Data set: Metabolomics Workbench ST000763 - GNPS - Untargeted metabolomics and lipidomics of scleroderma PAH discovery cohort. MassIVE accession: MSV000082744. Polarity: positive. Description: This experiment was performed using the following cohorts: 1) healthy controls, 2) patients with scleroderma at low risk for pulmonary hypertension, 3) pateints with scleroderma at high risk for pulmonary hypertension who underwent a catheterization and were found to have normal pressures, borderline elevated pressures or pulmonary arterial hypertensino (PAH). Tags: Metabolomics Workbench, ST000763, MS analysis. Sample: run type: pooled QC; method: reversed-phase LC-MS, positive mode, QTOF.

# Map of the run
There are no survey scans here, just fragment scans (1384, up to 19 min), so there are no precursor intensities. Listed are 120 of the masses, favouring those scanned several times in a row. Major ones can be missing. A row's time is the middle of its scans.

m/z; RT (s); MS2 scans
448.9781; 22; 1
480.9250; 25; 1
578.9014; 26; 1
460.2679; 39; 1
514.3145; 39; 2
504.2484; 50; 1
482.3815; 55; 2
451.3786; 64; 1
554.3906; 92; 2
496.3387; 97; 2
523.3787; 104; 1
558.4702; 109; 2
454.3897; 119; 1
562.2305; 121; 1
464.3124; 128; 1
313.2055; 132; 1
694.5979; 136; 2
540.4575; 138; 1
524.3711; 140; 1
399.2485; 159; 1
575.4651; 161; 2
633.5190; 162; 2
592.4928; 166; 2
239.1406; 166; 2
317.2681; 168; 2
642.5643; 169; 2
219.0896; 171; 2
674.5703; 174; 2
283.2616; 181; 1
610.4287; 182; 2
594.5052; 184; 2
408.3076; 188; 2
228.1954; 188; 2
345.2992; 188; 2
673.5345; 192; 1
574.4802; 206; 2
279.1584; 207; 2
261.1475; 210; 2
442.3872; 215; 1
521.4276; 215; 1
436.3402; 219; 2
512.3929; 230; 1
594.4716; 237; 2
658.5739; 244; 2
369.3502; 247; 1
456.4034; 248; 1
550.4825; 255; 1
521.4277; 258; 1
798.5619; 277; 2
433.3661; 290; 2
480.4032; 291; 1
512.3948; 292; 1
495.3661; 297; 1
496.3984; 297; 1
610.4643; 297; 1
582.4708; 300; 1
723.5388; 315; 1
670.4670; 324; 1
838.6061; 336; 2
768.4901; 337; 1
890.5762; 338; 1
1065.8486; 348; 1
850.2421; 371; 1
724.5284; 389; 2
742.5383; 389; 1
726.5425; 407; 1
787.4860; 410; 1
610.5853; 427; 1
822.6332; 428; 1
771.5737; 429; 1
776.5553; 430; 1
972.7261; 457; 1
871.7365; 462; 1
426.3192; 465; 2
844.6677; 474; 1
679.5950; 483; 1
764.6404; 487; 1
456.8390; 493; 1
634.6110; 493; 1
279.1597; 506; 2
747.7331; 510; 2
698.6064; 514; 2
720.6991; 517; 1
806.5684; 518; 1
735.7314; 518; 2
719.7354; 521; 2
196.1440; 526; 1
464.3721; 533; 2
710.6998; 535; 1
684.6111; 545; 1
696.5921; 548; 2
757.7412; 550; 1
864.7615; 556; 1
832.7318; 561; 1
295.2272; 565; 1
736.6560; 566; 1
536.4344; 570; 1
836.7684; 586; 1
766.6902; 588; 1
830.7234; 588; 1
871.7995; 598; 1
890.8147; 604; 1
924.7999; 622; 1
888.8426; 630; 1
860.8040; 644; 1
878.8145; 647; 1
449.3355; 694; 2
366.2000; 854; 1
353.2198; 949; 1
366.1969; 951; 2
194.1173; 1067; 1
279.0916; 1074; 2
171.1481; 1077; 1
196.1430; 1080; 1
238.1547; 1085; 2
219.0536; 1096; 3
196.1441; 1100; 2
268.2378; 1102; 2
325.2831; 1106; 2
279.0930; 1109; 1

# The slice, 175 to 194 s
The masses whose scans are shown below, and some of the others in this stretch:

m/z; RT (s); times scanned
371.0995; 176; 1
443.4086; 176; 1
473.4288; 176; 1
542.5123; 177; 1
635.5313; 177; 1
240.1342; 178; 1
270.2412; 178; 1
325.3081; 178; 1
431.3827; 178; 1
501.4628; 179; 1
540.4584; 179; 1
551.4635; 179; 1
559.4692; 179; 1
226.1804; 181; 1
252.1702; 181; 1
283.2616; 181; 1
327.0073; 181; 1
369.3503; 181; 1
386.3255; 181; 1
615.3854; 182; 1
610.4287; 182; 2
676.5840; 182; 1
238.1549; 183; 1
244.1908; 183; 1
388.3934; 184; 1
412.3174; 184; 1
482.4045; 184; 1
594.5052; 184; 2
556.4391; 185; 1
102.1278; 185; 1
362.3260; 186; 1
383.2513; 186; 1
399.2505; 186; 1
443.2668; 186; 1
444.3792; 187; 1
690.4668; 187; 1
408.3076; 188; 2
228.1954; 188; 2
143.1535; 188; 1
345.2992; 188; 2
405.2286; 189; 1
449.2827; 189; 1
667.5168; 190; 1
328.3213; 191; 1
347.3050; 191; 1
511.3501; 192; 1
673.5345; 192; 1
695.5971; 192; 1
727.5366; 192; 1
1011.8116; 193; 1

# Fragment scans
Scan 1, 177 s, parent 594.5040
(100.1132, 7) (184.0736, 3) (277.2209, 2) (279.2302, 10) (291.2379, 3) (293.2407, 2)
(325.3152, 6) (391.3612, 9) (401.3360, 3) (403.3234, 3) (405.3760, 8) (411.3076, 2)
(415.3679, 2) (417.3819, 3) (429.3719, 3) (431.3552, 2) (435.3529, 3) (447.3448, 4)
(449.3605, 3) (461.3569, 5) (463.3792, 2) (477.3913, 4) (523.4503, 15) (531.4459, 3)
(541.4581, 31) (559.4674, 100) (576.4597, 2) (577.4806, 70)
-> Precursor loses NH3 to 577.4806, H2O + NH3 to 559.4674. By mass alone: 100.1132 C6H14N+.

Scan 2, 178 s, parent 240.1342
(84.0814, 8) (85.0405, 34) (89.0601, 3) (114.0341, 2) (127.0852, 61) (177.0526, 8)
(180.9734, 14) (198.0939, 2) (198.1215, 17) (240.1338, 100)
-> By mass alone: 85.0405 C3H5N2O+, 84.0814 C5H10N+.

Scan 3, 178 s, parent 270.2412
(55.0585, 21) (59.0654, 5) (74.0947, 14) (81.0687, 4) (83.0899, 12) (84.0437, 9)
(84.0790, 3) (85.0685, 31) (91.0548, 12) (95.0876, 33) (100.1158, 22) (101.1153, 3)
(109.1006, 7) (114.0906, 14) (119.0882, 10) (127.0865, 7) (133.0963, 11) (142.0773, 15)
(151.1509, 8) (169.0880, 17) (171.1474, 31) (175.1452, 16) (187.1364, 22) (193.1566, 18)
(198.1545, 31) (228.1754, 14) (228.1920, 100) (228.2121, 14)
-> No confident match or formula.

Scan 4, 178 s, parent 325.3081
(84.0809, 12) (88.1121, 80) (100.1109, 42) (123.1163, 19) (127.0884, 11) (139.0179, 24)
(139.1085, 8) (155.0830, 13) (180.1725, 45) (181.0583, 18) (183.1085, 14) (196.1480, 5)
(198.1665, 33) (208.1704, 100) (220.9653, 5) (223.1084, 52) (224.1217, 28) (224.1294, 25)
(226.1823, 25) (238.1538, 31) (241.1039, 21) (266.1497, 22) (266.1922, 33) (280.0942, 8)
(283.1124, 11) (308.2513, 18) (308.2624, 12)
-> By mass alone: 123.1163 C9H15+, 88.1121 C5H14N+, 84.0809 C5H10N+.

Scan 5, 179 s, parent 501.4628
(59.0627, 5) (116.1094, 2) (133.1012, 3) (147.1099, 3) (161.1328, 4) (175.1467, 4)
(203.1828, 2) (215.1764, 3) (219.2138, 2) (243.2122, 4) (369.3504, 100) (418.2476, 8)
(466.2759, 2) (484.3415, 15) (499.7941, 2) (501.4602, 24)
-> Candidate ion formulas, none certain: C34H61O2+, score 0.23; C29H61N2O4+, score 0.14.

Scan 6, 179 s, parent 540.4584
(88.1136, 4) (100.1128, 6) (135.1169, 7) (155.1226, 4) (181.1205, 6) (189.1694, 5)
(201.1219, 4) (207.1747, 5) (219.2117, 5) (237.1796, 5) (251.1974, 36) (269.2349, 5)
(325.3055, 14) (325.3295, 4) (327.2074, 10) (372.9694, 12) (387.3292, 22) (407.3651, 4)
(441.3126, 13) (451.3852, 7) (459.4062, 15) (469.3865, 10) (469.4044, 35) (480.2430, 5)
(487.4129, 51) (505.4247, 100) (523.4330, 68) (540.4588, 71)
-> Precursor loses NH3 to 523.4330, H2O + NH3 to 505.4247. Tentative composition C32H62NO5+. A better scan would help confirm this. (p = 0.70)

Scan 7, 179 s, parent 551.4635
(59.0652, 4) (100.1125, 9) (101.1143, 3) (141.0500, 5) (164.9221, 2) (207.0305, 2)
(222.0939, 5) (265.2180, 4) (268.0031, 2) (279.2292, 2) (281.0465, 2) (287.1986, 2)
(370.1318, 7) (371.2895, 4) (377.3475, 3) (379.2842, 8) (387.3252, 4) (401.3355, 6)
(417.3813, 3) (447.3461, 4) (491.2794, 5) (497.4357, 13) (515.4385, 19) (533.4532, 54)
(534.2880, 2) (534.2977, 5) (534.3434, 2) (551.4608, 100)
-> Precursor loses H2O to 533.4532, 3 H2O to 497.4357. By mass alone: 100.1125 C6H14N+.

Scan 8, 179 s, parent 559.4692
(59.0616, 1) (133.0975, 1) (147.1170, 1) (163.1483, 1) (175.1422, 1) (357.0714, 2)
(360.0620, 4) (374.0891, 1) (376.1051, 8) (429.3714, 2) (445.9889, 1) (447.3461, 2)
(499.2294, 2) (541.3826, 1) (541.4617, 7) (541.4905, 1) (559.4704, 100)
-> Precursor loses H2O to 541.4617. Tentative composition C36H63O4+. A better scan would help confirm this.

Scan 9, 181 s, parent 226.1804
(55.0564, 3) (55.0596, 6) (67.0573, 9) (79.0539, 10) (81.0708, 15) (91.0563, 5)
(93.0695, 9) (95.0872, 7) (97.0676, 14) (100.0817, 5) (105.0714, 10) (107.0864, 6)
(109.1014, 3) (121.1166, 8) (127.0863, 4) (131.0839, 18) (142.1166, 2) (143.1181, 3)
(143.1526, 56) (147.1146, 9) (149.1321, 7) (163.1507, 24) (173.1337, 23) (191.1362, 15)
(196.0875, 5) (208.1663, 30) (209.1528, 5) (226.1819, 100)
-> Composition C13H24NO2+; not identified further. A better scan would help confirm this.

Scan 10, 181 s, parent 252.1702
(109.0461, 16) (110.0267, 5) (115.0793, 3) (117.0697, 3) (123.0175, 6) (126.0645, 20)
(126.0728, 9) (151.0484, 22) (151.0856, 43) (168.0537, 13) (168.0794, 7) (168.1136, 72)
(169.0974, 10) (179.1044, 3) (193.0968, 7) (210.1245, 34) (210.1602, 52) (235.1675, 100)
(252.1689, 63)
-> Precursor loses C2H2O to 210.1602, C3H6 to 210.1245. Candidate ion formulas, none certain: C13H22N3O2+, score 0.66.

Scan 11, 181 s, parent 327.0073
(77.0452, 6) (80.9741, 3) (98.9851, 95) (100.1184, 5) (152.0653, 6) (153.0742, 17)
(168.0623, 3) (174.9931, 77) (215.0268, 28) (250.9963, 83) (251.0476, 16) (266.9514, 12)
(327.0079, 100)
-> Likely formula C9H18Cl3O4P ([M+H]+, ion C9H19Cl3O4P+).

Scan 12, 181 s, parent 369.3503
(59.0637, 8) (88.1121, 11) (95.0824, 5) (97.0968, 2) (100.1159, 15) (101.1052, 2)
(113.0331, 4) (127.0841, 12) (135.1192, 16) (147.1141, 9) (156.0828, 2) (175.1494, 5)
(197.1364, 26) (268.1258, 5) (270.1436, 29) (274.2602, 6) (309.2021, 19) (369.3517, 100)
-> Composition C27H45+; not identified further. A better scan would help confirm this.

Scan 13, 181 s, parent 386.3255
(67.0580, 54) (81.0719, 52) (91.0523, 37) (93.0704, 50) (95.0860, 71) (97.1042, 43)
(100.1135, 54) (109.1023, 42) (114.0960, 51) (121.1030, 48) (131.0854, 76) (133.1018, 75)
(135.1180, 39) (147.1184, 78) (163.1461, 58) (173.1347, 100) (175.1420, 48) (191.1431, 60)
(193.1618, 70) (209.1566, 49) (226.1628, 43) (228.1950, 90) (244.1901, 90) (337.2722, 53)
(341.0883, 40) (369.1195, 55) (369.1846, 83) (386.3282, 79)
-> Tentative composition C22H44NO4+. Much of the strong signal is not assigned to this ion.

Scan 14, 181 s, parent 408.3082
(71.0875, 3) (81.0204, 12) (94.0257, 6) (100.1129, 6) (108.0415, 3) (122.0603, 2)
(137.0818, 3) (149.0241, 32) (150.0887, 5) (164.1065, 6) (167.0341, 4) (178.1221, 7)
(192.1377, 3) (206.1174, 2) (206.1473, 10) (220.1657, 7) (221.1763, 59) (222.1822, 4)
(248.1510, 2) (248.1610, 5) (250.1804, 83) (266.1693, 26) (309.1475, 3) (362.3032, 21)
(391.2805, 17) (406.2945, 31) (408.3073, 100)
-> Precursor loses CH2O2 to 362.3032. By mass alone: 100.1129 C6H14N+.

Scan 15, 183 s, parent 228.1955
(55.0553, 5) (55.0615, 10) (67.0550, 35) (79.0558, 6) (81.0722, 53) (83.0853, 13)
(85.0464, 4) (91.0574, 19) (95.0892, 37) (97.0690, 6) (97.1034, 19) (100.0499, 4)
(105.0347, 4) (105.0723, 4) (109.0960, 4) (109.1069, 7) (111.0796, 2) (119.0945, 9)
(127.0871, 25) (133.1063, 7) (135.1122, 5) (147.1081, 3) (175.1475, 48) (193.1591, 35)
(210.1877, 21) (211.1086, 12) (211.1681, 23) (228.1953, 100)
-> Precursor loses H2O + NH3 to 193.1591. Composition C13H26NO2+; not identified further. A better scan would help confirm this.

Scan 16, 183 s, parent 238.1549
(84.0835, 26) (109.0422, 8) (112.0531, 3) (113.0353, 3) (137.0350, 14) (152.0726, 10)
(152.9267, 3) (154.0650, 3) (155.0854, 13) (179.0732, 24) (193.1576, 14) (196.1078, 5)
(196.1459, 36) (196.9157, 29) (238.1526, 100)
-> Precursor loses C2H2O to 196.1459, C3H6 to 196.1078.

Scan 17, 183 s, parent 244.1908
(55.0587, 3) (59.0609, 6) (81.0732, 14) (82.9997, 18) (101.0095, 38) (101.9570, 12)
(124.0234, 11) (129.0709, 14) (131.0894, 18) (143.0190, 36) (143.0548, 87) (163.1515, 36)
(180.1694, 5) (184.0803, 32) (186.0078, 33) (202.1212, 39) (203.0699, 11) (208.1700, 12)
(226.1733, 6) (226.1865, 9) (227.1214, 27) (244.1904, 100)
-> Precursor loses 2 H2O to 208.1700. Composition C13H26NO3+; not identified further. A better scan would help confirm this. Much of the strong signal is not assigned to this ion.

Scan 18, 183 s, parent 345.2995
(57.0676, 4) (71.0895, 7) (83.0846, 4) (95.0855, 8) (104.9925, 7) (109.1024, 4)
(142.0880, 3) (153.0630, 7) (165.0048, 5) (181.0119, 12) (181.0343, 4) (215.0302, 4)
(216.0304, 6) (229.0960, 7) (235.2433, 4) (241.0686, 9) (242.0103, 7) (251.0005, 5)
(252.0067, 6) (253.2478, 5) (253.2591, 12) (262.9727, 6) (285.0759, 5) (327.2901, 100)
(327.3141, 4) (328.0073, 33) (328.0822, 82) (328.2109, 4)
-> Precursor loses H2O to 327.2901. By mass alone: 95.0855 C7H11+.

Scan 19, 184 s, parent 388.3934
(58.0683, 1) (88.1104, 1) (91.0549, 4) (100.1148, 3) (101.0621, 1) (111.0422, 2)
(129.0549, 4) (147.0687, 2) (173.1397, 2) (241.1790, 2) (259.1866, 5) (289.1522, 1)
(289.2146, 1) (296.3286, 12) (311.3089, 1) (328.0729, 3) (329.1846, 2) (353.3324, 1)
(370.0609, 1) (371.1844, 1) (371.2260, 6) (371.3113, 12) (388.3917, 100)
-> Composition C27H50N+; not identified further.

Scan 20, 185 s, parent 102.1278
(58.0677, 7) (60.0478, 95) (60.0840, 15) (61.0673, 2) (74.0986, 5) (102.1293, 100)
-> Tentative composition C6H16N+.

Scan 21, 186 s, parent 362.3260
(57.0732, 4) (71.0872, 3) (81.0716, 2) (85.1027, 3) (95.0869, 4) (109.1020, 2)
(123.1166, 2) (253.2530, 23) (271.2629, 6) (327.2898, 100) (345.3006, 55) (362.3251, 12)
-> Precursor loses NH3 to 345.3006, H2O + NH3 to 327.2898. Probably MG 17:0, C20H40O4, as [M+NH4]+. (p = 0.83)

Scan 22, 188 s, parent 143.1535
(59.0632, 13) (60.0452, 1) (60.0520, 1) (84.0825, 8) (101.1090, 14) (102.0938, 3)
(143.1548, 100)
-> Tentative composition C8H19N2+. This spectrum alone may not be enough to confirm it.

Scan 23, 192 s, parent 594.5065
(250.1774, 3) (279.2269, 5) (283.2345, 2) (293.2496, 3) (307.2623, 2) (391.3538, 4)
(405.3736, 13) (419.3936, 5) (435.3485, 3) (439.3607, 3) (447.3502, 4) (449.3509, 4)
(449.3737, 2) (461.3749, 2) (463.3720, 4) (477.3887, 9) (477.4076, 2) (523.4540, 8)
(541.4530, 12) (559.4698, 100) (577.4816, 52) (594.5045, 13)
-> Precursor loses NH3 to 577.4816, H2O + NH3 to 559.4698. Assigned ions: 577.4816 C36H65O5+, 559.4698 C36H63O4+. Likely formula C36H64O5 ([M+NH4]+, ion C36H68NO5+). (p = 0.86)

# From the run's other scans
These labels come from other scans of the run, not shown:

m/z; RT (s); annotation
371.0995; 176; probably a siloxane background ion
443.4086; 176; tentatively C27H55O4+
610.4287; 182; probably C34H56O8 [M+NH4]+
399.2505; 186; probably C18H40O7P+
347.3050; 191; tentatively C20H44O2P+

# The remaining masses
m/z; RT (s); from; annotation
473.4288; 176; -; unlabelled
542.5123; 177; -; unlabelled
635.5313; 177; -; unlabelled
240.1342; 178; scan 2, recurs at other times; unlabelled (perhaps background, or a peak's tail)
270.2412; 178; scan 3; unlabelled
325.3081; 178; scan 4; unlabelled
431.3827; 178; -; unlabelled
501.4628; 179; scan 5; unlabelled
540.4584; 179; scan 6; tentatively C32H62NO5+
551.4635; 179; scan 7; unlabelled
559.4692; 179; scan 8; tentatively C36H63O4+
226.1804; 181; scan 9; probably C13H24NO2+
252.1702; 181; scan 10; unlabelled
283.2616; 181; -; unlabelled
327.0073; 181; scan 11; probably C9H18Cl3O4P [M+H]+
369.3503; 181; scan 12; probably C27H45+
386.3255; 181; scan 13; tentatively C22H44NO4+ (the spectrum may be mixed)
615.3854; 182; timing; probably [M+Na]+ of the molecule that gives 610.4287 (C34H56O8)
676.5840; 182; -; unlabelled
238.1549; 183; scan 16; unlabelled
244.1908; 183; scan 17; probably C13H26NO3+ (the spectrum may be mixed)
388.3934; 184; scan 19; probably C27H50N+
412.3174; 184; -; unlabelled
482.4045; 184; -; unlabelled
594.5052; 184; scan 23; probably C36H64O5 [M+NH4]+
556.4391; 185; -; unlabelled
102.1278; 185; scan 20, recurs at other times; tentatively C6H16N+ (perhaps background, or a peak's tail)
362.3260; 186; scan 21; likely MG 17:0, C20H40O4 [M+NH4]+
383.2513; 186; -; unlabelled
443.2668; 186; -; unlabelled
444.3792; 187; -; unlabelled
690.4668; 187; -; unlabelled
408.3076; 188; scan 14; unlabelled
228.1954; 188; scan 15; probably C13H26NO2+
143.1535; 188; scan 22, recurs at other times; tentatively C8H19N2+ (perhaps background, or a peak's tail)
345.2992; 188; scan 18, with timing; probably [M+H]+ of the molecule that gives 362.3260 (likely MG 17:0)
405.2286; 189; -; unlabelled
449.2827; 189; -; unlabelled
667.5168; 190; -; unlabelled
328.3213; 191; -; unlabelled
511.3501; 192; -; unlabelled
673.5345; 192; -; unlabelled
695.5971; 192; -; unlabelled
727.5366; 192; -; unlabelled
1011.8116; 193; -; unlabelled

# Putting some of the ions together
- At 182 s, 2 masses probably come from one molecule, C34H56O8: 610.4287 [M+NH4]+ and 615.3854 [M+Na]+.
- At 186 s, 2 masses probably come from one molecule, likely MG 17:0 (C20H40O4): 362.3260 [M+NH4]+ and 345.2992 [M+H]+.